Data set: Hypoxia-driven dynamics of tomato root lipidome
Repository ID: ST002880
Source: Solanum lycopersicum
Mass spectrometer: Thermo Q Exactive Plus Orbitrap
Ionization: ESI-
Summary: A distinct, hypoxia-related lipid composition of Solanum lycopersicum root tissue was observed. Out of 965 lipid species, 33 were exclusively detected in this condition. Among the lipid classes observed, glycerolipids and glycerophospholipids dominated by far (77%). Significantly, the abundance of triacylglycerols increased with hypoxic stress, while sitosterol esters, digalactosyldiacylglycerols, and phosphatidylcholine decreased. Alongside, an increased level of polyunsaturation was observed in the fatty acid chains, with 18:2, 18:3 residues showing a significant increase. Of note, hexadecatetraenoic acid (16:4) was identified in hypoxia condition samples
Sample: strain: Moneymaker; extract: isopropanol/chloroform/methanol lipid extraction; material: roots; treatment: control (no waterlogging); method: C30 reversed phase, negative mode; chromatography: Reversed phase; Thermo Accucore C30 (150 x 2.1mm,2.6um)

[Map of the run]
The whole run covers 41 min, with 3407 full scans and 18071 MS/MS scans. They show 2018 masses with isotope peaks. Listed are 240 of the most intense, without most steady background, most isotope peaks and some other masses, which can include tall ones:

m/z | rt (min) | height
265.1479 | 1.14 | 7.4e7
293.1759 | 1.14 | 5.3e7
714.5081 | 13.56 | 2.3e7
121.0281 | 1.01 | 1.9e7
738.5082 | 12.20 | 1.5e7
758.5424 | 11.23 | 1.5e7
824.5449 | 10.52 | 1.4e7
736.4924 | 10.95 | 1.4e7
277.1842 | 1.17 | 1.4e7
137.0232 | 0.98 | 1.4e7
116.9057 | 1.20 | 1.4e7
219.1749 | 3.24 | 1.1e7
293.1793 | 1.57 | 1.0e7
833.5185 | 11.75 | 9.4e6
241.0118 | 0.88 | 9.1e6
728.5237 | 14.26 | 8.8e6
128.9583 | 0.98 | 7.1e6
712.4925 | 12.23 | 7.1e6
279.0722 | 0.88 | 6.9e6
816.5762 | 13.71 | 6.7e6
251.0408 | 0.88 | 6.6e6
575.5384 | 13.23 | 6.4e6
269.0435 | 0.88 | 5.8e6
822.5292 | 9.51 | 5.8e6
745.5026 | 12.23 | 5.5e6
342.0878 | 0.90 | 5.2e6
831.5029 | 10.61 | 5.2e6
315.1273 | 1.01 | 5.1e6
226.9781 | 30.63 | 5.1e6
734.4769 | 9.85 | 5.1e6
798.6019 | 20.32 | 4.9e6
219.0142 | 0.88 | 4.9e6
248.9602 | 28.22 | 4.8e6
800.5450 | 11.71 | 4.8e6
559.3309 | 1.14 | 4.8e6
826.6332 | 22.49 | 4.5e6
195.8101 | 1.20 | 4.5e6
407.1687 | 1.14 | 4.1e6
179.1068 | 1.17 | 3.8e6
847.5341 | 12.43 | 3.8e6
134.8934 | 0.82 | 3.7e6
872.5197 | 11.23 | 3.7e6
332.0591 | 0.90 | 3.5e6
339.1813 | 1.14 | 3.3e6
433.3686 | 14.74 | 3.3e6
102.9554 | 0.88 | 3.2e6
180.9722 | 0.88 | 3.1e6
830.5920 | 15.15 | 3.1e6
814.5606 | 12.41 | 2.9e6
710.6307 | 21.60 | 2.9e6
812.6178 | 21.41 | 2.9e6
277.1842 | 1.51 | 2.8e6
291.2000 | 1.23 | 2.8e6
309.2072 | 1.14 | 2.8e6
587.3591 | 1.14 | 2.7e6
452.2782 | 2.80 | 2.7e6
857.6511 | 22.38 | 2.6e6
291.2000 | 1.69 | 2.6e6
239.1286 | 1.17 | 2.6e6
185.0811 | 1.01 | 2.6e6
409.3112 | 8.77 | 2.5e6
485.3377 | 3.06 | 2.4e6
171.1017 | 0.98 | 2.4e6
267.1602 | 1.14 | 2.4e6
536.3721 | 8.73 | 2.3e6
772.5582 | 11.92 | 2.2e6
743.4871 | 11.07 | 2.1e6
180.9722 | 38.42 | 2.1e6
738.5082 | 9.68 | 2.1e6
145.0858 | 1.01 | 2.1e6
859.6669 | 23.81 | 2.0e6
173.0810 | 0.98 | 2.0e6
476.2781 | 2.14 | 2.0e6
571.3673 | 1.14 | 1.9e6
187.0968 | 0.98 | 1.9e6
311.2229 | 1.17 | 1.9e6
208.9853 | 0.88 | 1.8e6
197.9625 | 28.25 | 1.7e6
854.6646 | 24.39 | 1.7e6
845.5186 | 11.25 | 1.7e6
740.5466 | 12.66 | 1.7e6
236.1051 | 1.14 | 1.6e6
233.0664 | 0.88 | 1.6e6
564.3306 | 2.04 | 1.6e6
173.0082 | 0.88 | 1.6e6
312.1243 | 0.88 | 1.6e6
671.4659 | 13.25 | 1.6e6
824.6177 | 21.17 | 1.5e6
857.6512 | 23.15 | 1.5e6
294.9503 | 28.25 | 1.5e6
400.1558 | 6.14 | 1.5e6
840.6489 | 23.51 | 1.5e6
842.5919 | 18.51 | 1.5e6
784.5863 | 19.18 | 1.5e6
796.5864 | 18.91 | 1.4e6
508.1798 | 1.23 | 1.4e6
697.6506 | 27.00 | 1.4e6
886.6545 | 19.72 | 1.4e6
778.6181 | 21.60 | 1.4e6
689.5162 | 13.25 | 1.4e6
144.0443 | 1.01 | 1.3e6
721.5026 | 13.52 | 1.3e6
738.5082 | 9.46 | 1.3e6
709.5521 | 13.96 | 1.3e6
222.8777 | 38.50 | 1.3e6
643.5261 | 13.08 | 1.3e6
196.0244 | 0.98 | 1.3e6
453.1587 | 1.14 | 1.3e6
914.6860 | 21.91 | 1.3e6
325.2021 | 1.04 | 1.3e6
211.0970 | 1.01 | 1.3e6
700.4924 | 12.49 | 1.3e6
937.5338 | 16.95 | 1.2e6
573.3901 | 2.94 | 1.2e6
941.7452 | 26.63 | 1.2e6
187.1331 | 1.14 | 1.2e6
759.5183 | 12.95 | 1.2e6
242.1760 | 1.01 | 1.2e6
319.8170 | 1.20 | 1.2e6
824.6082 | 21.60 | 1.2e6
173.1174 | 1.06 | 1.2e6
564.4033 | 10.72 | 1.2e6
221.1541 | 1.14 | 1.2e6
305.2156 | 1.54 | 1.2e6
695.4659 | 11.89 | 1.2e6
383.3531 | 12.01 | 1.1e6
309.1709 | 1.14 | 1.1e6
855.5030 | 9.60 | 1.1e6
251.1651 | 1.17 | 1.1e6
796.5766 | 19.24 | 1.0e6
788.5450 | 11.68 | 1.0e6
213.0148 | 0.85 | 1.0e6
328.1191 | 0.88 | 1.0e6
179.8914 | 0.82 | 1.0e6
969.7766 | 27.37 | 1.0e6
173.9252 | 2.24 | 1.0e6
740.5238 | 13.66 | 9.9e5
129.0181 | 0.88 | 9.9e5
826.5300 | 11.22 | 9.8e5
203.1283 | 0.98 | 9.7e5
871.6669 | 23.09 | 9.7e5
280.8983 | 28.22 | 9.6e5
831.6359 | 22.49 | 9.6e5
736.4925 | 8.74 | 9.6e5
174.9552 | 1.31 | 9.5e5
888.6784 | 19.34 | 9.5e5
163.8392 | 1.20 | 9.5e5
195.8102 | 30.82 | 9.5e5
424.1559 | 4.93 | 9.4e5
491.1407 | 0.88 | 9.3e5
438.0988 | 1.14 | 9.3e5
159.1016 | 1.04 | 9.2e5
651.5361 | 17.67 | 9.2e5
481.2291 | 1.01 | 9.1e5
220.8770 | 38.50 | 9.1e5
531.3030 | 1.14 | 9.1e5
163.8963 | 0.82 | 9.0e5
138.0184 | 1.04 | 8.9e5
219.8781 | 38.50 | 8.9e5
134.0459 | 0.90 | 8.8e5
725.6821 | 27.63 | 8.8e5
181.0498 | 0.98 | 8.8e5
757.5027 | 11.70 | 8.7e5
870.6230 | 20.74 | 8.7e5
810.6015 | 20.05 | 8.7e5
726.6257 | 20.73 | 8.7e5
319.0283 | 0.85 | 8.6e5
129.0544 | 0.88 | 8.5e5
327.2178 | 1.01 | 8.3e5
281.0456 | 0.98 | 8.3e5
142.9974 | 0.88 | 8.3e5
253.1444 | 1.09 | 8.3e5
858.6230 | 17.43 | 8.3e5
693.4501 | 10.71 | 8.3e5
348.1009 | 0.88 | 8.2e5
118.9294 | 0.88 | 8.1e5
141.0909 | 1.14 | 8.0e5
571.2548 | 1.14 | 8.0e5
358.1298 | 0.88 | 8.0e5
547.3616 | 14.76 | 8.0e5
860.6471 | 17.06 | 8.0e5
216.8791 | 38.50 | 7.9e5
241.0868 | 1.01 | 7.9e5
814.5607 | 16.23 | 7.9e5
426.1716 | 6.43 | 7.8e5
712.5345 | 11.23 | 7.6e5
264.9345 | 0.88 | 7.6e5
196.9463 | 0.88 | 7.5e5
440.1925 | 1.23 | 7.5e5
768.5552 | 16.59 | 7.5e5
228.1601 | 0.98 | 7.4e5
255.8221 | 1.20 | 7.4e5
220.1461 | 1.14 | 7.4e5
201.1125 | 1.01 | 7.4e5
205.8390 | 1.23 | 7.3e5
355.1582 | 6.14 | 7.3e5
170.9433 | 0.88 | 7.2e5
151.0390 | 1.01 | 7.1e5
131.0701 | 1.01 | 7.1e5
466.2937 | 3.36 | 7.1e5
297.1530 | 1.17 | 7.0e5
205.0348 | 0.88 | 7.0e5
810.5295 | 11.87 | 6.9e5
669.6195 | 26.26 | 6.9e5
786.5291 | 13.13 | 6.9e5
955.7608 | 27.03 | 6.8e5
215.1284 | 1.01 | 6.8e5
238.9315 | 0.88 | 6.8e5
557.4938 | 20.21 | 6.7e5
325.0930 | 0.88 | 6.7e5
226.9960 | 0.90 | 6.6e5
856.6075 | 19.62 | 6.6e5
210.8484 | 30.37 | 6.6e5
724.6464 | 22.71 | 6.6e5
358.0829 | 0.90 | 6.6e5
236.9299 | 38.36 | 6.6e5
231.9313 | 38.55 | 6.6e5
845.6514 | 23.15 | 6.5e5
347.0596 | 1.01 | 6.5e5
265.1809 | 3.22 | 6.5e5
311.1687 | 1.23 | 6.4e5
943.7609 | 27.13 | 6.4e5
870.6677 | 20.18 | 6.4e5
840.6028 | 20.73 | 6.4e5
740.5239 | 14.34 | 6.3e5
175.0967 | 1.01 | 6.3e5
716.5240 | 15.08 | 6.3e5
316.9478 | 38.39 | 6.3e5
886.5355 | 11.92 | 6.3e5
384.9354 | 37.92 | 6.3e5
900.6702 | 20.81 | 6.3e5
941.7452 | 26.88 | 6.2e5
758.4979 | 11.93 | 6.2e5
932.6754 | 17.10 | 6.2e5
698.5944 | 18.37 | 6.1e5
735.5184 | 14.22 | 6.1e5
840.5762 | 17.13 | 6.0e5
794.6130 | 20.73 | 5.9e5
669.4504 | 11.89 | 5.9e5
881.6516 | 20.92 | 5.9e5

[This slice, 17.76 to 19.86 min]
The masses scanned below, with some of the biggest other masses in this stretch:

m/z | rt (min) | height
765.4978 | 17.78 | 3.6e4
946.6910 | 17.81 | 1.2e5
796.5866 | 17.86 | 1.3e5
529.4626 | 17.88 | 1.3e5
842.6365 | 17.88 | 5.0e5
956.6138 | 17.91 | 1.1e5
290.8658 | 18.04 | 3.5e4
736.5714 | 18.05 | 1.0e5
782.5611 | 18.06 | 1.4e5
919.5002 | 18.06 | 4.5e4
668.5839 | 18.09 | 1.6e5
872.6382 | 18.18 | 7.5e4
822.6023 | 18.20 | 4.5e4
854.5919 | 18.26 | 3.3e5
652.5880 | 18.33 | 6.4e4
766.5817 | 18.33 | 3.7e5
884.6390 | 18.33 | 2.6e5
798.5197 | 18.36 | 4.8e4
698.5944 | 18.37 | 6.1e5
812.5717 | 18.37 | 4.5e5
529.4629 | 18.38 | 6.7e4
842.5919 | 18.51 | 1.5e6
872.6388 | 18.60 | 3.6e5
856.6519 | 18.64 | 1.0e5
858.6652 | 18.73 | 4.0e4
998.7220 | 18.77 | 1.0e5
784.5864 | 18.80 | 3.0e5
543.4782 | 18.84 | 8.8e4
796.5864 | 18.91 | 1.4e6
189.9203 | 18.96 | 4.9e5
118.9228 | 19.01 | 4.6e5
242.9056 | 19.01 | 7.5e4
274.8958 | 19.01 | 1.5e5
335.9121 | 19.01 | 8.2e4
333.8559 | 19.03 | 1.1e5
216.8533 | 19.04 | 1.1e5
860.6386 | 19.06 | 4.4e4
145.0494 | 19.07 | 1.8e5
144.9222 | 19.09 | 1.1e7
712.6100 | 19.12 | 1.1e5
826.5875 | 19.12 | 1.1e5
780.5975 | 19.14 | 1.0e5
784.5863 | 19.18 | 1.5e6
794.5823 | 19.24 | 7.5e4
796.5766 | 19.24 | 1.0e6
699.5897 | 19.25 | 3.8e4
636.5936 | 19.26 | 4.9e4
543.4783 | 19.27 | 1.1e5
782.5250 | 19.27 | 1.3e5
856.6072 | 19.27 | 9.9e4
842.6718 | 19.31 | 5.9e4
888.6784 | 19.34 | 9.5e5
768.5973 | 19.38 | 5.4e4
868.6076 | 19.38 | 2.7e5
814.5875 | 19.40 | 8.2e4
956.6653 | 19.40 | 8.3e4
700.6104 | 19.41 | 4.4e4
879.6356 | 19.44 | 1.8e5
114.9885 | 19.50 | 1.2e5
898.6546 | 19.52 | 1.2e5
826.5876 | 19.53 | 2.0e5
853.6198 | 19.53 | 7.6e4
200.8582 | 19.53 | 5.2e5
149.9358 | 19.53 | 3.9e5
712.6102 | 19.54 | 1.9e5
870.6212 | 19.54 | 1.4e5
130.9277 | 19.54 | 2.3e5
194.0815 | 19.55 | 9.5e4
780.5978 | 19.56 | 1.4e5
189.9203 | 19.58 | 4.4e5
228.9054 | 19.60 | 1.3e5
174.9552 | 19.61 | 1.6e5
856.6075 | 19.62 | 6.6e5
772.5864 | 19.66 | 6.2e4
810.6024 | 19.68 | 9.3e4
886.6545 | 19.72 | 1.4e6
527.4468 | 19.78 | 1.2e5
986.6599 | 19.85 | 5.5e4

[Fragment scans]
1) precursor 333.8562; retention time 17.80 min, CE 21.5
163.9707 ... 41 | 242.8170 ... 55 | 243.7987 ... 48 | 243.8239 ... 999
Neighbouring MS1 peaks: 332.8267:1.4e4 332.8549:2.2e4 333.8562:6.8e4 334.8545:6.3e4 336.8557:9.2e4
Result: Reads as inorganic or metal-containing ion. A better scan would help confirm this. Confidence 0.78.

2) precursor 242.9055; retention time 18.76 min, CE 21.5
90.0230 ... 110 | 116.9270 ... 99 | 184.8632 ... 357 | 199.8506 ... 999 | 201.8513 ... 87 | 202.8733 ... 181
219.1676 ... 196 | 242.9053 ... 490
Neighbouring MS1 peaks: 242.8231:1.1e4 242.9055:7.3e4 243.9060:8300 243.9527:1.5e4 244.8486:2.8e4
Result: Reads as inorganic or metal-containing ion. Confidence 0.80.

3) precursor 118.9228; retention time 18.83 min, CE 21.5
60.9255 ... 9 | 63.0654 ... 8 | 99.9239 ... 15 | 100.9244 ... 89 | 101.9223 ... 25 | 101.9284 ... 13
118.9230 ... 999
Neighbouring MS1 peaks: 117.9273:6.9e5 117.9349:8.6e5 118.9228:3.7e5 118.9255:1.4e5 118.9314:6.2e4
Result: Reads as inorganic or metal-containing ion. Confidence 0.80.

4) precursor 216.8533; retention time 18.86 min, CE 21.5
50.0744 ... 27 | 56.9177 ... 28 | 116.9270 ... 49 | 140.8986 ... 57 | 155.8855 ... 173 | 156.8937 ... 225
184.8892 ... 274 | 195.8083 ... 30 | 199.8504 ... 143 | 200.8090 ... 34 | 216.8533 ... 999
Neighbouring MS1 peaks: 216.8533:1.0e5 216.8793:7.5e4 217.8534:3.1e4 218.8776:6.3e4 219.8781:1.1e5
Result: Reads as inorganic or metal-containing ion. Confidence 0.80.

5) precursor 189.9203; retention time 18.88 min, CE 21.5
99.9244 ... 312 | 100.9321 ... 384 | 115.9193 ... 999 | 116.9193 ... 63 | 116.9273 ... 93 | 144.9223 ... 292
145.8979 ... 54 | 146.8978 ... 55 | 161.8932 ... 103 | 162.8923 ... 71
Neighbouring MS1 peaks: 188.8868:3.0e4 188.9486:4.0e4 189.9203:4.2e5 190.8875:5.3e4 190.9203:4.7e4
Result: Reads as inorganic or metal-containing ion. Confidence 0.80.

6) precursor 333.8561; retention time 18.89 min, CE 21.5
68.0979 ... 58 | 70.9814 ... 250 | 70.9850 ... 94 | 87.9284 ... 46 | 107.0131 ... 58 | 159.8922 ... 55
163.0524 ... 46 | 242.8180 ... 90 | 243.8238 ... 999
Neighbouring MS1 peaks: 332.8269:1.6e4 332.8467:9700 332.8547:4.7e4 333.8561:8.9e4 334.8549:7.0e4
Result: Reads as inorganic or metal-containing ion. Confidence 0.80.

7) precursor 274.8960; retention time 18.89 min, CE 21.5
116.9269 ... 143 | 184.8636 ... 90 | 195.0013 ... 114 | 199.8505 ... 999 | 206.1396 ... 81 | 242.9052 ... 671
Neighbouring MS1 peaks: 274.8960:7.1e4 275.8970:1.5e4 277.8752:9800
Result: Reads as inorganic or metal-containing ion. Confidence 0.80.

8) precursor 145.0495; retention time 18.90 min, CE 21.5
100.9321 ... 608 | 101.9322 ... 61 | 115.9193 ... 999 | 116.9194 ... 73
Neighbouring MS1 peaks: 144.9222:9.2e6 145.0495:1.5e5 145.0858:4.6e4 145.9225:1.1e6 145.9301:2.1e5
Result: Reads as inorganic or metal-containing ion. Confidence 0.80. The spectrum may be mixed.

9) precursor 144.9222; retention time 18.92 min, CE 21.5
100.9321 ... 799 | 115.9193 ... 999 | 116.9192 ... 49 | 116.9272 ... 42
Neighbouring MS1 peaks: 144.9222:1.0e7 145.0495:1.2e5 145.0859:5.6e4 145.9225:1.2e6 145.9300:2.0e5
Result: Reads as inorganic or metal-containing ion. Confidence 0.80.

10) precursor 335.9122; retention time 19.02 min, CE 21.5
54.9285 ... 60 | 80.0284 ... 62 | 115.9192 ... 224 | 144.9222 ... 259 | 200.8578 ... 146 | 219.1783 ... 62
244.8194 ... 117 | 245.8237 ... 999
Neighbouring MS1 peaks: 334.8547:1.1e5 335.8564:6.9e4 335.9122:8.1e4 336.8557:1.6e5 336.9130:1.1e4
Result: Reads as inorganic or metal-containing ion. Confidence 0.80.

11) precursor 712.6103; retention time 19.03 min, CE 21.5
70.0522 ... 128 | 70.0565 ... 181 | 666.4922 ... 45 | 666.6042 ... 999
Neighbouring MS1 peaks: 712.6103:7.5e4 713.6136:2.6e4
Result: Composition C42H82NO7-; not identified further. Confidence 0.98. Class: Sphingolipids.
Fragment ions: m/z 666.6042 C41H80NO5- (CH2O2 lost)

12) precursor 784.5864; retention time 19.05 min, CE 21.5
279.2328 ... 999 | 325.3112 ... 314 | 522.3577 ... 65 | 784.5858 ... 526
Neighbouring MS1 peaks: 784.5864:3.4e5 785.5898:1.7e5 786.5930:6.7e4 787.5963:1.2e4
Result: Level 3: PE 18:2_21:0 | C44H84NO8P | [M-H]-. Double-bond positions are not determined.
Fragment ions: m/z 784.5858 C44H83NO8P- precursor | m/z 522.3577 C26H53NO7P- | m/z 325.3112 C21H41O2- | m/z 279.2328 C18H31O2-

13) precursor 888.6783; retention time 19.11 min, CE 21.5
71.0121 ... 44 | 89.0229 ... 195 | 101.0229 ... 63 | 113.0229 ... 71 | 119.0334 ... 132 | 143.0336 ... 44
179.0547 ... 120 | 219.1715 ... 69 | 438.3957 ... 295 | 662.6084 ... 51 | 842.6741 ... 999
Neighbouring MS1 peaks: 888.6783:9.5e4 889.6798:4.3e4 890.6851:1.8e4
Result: Composition C49H94NO12-; not identified further. Confidence 0.99. Class: Sphingolipids.
Fragment ions: m/z 842.6741 C48H92NO10- (CH2O2 lost) | m/z 662.6084 C42H80NO4- | m/z 438.3957 C27H52NO3-

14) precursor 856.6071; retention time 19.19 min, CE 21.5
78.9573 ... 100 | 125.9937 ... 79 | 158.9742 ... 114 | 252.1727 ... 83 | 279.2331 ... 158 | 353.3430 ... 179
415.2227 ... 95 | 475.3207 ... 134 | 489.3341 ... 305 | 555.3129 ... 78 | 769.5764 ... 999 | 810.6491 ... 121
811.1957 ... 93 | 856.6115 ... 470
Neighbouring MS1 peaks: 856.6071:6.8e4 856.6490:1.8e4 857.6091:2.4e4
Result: Ion C47H87NO10P-, likely [M-H]- of C47H88NO10P; structure open. Confidence 0.94. Class: Glycerophospholipids.
Fragment ions: m/z 856.6115 C47H87NO10P- precursor | m/z 769.5764 C44H82O8P- (C3H5NO2 lost) | m/z 489.3341 C26H50O6P- | m/z 475.3207 C28H46NO3P-• | m/z 353.3430 C23H45O2- | m/z 279.2331 C18H31O2- | m/z 252.1727 C11H27NO3P-

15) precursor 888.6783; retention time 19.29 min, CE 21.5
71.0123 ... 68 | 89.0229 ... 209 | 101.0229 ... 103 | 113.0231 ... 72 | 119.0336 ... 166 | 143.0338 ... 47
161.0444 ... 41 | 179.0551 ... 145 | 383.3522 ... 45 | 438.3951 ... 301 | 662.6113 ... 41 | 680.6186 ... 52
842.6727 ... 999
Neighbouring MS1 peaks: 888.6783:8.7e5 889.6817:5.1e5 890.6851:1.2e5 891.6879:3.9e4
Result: Composition C49H94NO12-; not identified further. Confidence 0.99. Class: Sphingolipids.
Fragment ions: m/z 842.6727 C48H92NO10- (CH2O2 lost) | m/z 680.6186 C42H82NO5- | m/z 438.3951 C27H52NO3- | m/z 383.3522 C24H47O3- | m/z 179.0551 C6H11O6- | m/z 161.0444 C6H9O5-

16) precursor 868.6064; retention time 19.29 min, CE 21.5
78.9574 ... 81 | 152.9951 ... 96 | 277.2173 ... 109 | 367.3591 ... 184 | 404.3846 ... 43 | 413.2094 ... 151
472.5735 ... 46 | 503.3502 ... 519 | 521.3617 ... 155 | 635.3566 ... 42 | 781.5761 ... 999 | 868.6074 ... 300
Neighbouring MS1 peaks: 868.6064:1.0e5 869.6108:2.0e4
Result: Ion C48H87NO10P-, likely [M-H]- of C48H88NO10P; structure open. Confidence 1.00. Class: Glycerophospholipids.
Fragment ions: m/z 868.6074 C48H87NO10P- precursor | m/z 781.5761 C45H82O8P- (C3H5NO2 lost) | m/z 521.3617 C27H54O7P- | m/z 503.3502 C27H52O6P- | m/z 413.2094 C21H34O6P- | m/z 277.2173 C18H29O2- | m/z 152.9951 C3H6O5P-

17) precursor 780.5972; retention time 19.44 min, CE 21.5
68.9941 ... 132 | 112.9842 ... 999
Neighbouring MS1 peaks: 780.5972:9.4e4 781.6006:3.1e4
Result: Best ion formula, uncertain: C43H83NNaO9-. Another ion of the same compound would help confirm this.

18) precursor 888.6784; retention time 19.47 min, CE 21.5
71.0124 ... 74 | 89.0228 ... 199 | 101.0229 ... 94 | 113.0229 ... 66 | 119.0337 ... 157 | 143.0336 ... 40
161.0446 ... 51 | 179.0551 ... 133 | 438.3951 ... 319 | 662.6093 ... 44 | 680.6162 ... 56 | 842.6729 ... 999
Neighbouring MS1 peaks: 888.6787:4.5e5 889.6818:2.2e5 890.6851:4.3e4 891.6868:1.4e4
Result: Composition C49H94NO12-; not identified further. Confidence 0.99. Class: Sphingolipids.
Fragment ions: m/z 842.6729 C48H92NO10- (CH2O2 lost) | m/z 662.6093 C42H80NO4- | m/z 438.3951 C27H52NO3- | m/z 179.0551 C6H11O6- | m/z 161.0446 C6H9O5-

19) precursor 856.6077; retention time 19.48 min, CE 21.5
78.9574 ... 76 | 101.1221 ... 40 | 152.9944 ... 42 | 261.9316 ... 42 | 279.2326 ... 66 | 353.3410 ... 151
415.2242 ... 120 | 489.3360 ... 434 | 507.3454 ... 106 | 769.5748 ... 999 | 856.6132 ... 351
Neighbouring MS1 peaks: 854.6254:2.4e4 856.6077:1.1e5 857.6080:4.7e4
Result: Ion C47H87NO10P-, likely [M-H]- of C47H88NO10P; structure open. Confidence 0.99. Class: Glycerophospholipids.
Fragment ions: m/z 856.6132 C47H87NO10P- precursor | m/z 769.5748 C44H82O8P- (C3H5NO2 lost) | m/z 507.3454 C26H52O7P- | m/z 489.3360 C26H50O6P- | m/z 415.2242 C21H36O6P- | m/z 279.2326 C18H31O2-

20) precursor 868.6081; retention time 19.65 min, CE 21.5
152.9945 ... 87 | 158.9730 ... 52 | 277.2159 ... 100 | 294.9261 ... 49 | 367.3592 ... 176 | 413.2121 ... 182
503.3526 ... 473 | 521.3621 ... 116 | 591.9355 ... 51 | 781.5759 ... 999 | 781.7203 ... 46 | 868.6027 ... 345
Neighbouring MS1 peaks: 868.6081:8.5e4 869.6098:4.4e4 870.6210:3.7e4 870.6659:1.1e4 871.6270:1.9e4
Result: Ion C48H87NO10P-, likely [M-H]- of C48H88NO10P; structure open. Confidence 0.99. Class: Glycerophospholipids.
Fragment ions: m/z 868.6027 C48H87NO10P- precursor | m/z 781.5759 C45H82O8P- (C3H5NO2 lost) | m/z 521.3621 C27H54O7P- | m/z 503.3526 C30H50NO3P-• | m/z 413.2121 C28H29O3-

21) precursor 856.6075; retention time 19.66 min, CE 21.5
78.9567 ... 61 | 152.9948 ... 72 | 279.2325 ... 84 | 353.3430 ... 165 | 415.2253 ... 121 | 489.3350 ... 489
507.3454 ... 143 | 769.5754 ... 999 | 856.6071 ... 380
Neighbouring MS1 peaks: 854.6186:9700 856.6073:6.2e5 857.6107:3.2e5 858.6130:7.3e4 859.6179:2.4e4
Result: Composition C47H87NO10P-; not identified further. Confidence 0.99. Class: Glycerophospholipids.
Fragment ions: m/z 856.6071 C47H87NO10P- precursor | m/z 769.5754 C44H82O8P- (C3H5NO2 lost) | m/z 507.3454 C26H52O7P- | m/z 489.3350 C26H50O6P- | m/z 415.2253 C21H36O6P- | m/z 353.3430 C23H45O2- | m/z 279.2325 C18H31O2- | m/z 152.9948 C3H6O5P-

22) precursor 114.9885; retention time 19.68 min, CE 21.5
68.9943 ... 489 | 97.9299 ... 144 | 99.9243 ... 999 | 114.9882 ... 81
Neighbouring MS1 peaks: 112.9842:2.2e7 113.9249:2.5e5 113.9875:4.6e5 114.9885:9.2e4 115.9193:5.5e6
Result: Reads as inorganic or metal-containing ion. A better scan would help confirm this. Confidence 0.78. The spectrum may be mixed.

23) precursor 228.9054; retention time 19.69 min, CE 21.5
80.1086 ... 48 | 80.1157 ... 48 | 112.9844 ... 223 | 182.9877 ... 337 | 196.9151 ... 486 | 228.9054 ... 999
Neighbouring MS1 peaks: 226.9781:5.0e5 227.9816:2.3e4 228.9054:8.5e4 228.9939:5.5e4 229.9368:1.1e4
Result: Reads as inorganic or metal-containing ion. Confidence 0.80.

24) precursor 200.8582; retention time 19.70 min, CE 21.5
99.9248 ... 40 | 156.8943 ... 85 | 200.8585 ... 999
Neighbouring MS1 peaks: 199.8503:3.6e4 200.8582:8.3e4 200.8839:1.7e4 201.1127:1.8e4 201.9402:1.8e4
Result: Reads as inorganic or metal-containing ion. A better scan would help confirm this. Confidence 0.78.

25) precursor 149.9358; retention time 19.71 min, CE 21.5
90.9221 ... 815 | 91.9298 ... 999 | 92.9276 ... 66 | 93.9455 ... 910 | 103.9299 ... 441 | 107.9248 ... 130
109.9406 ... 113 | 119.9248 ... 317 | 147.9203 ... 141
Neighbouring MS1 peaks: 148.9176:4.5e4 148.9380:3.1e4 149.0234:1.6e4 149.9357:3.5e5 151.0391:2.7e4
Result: Reads as inorganic or metal-containing ion. Confidence 0.80.

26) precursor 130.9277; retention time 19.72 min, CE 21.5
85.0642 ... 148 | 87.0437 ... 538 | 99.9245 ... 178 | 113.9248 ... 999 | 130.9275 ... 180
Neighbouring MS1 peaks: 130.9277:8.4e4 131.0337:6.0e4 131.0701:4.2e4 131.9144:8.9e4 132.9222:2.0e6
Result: Reads as inorganic or metal-containing ion. Confidence 0.80. The spectrum may be mixed.

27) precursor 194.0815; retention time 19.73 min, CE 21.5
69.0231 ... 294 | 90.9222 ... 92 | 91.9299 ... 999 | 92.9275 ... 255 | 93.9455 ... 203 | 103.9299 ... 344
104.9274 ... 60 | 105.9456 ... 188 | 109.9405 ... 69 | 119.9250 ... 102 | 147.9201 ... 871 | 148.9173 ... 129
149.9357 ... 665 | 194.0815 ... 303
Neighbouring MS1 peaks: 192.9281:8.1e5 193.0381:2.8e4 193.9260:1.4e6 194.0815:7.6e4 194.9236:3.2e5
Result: Reads as inorganic or metal-containing ion. Confidence 0.80. The spectrum may be mixed.

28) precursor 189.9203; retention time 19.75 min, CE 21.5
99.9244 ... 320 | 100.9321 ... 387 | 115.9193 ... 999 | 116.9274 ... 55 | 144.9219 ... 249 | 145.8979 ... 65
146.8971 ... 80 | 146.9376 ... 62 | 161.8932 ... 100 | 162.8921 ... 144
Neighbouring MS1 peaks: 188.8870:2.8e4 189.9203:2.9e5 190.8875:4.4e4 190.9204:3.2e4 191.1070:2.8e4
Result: Reads as inorganic or metal-containing ion. Confidence 0.80.

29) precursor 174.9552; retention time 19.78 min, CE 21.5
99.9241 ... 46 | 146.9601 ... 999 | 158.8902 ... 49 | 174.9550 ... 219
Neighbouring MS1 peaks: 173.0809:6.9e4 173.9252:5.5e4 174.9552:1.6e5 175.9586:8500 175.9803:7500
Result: Reads as inorganic or metal-containing ion. A better scan would help confirm this. Confidence 0.78.

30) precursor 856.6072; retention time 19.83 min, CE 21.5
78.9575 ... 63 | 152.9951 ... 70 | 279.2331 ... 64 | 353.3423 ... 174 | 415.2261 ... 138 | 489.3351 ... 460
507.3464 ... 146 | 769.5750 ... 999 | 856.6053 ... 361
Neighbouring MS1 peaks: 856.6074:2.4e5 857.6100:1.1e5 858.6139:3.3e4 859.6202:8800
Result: Ion C47H87NO10P-, likely [M-H]- of C47H88NO10P; structure open. Confidence 0.99. Class: Glycerophospholipids.
Fragment ions: m/z 856.6053 C47H87NO10P- precursor | m/z 769.5750 C44H82O8P- (C3H5NO2 lost) | m/z 507.3464 C26H52O7P- | m/z 489.3351 C26H50O6P- | m/z 415.2261 C21H36O6P- | m/z 353.3423 C23H45O2- | m/z 279.2331 C18H31O2- | m/z 152.9951 C3H6O5P-

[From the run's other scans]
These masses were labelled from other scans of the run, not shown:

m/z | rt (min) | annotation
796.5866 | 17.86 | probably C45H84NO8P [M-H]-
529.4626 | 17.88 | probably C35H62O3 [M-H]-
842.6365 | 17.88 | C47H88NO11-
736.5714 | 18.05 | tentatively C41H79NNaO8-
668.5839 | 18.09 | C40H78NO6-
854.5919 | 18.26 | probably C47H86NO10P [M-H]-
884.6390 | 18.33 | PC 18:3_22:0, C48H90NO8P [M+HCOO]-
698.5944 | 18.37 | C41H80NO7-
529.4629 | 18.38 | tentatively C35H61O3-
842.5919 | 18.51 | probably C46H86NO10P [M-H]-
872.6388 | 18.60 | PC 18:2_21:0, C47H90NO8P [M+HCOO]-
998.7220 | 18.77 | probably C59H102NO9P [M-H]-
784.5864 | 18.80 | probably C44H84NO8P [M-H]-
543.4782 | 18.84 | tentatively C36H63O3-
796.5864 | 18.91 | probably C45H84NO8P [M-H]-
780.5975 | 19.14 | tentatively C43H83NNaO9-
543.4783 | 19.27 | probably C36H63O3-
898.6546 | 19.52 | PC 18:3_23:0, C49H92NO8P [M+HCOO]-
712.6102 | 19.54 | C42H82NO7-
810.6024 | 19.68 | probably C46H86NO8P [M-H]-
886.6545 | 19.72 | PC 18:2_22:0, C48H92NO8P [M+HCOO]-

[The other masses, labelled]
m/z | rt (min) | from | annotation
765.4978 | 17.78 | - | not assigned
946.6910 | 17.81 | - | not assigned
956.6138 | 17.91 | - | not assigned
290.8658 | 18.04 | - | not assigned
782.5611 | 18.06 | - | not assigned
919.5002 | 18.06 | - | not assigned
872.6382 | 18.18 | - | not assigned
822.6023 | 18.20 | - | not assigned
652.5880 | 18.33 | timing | probably [M-H]- of the molecule that gives 698.5944 (C40H79NO5)
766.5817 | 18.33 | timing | probably [M+HCOO+HCOONa]- of the molecule that gives 698.5944 (C40H79NO5)
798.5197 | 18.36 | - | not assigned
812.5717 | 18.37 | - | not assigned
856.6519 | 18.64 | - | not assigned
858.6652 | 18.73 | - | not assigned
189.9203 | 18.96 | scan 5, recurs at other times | probably an inorganic or metal-containing ion (perhaps background, or a peak's tail)
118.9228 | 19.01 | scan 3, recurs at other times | probably an inorganic or metal-containing ion (perhaps background, or a peak's tail)
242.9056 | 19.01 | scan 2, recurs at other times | probably an inorganic or metal-containing ion (perhaps background, or a peak's tail)
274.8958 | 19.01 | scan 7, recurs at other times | probably an inorganic or metal-containing ion (perhaps background, or a peak's tail)
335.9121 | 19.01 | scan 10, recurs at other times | probably an inorganic or metal-containing ion (perhaps background, or a peak's tail)
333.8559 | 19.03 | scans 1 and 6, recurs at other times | probably an inorganic or metal-containing ion (perhaps background, or a peak's tail)
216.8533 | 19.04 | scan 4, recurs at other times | probably an inorganic or metal-containing ion (perhaps background, or a peak's tail)
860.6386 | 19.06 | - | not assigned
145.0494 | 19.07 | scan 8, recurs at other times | probably an inorganic or metal-containing ion (perhaps background, or a peak's tail)
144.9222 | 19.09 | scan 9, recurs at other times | probably an inorganic or metal-containing ion (perhaps background, or a peak's tail)
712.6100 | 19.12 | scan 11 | C42H82NO7-
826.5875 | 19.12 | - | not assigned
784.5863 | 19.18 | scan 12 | PE 18:2_21:0, C44H84NO8P [M-H]-
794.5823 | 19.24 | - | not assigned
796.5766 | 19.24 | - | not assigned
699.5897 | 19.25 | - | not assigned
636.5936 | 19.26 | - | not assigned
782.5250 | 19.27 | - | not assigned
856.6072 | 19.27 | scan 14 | probably C47H88NO10P [M-H]-
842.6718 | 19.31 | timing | probably [M-H]- of the molecule that gives 888.6784 (C48H93NO10)
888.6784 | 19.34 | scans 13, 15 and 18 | C49H94NO12-, which with 842.6718 and 956.6653 fits [M+HCOO]- of C48H93NO10
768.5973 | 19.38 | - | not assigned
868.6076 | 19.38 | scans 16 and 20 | probably C48H88NO10P [M-H]-
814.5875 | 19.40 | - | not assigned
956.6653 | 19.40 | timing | probably [M+HCOO+HCOONa]- of the molecule that gives 888.6784 (C48H93NO10)
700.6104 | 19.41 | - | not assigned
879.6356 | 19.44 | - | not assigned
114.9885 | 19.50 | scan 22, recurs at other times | probably an inorganic or metal-containing ion (perhaps background, or a peak's tail)
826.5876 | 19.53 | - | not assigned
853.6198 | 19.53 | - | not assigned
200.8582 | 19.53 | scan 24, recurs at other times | probably an inorganic or metal-containing ion (perhaps background, or a peak's tail)
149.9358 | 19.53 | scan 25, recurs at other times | probably an inorganic or metal-containing ion (perhaps background, or a peak's tail)
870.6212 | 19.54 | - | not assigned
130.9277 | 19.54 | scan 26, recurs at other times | probably an inorganic or metal-containing ion (perhaps background, or a peak's tail)
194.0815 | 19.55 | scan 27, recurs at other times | probably an inorganic or metal-containing ion (perhaps background, or a peak's tail)
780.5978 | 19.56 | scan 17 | tentatively C43H83NNaO9-
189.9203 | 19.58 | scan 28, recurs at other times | probably an inorganic or metal-containing ion (perhaps background, or a peak's tail)
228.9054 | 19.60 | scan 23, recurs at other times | probably an inorganic or metal-containing ion (perhaps background, or a peak's tail)
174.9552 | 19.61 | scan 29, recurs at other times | probably an inorganic or metal-containing ion (perhaps background, or a peak's tail)
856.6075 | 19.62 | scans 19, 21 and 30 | probably C47H88NO10P [M-H]-
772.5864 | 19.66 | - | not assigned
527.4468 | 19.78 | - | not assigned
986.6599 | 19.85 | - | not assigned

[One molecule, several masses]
- At 18.37 min, 3 masses probably come from one molecule, C40H79NO5: 698.5944 [M+HCOO]-, 652.5880 [M-H]- and 766.5817 [M+HCOO+HCOONa]-.
- At 19.34 min, 3 masses probably come from one molecule, C48H93NO10: 888.6784 [M+HCOO]-, 842.6718 [M-H]- and 956.6653 [M+HCOO+HCOONa]-.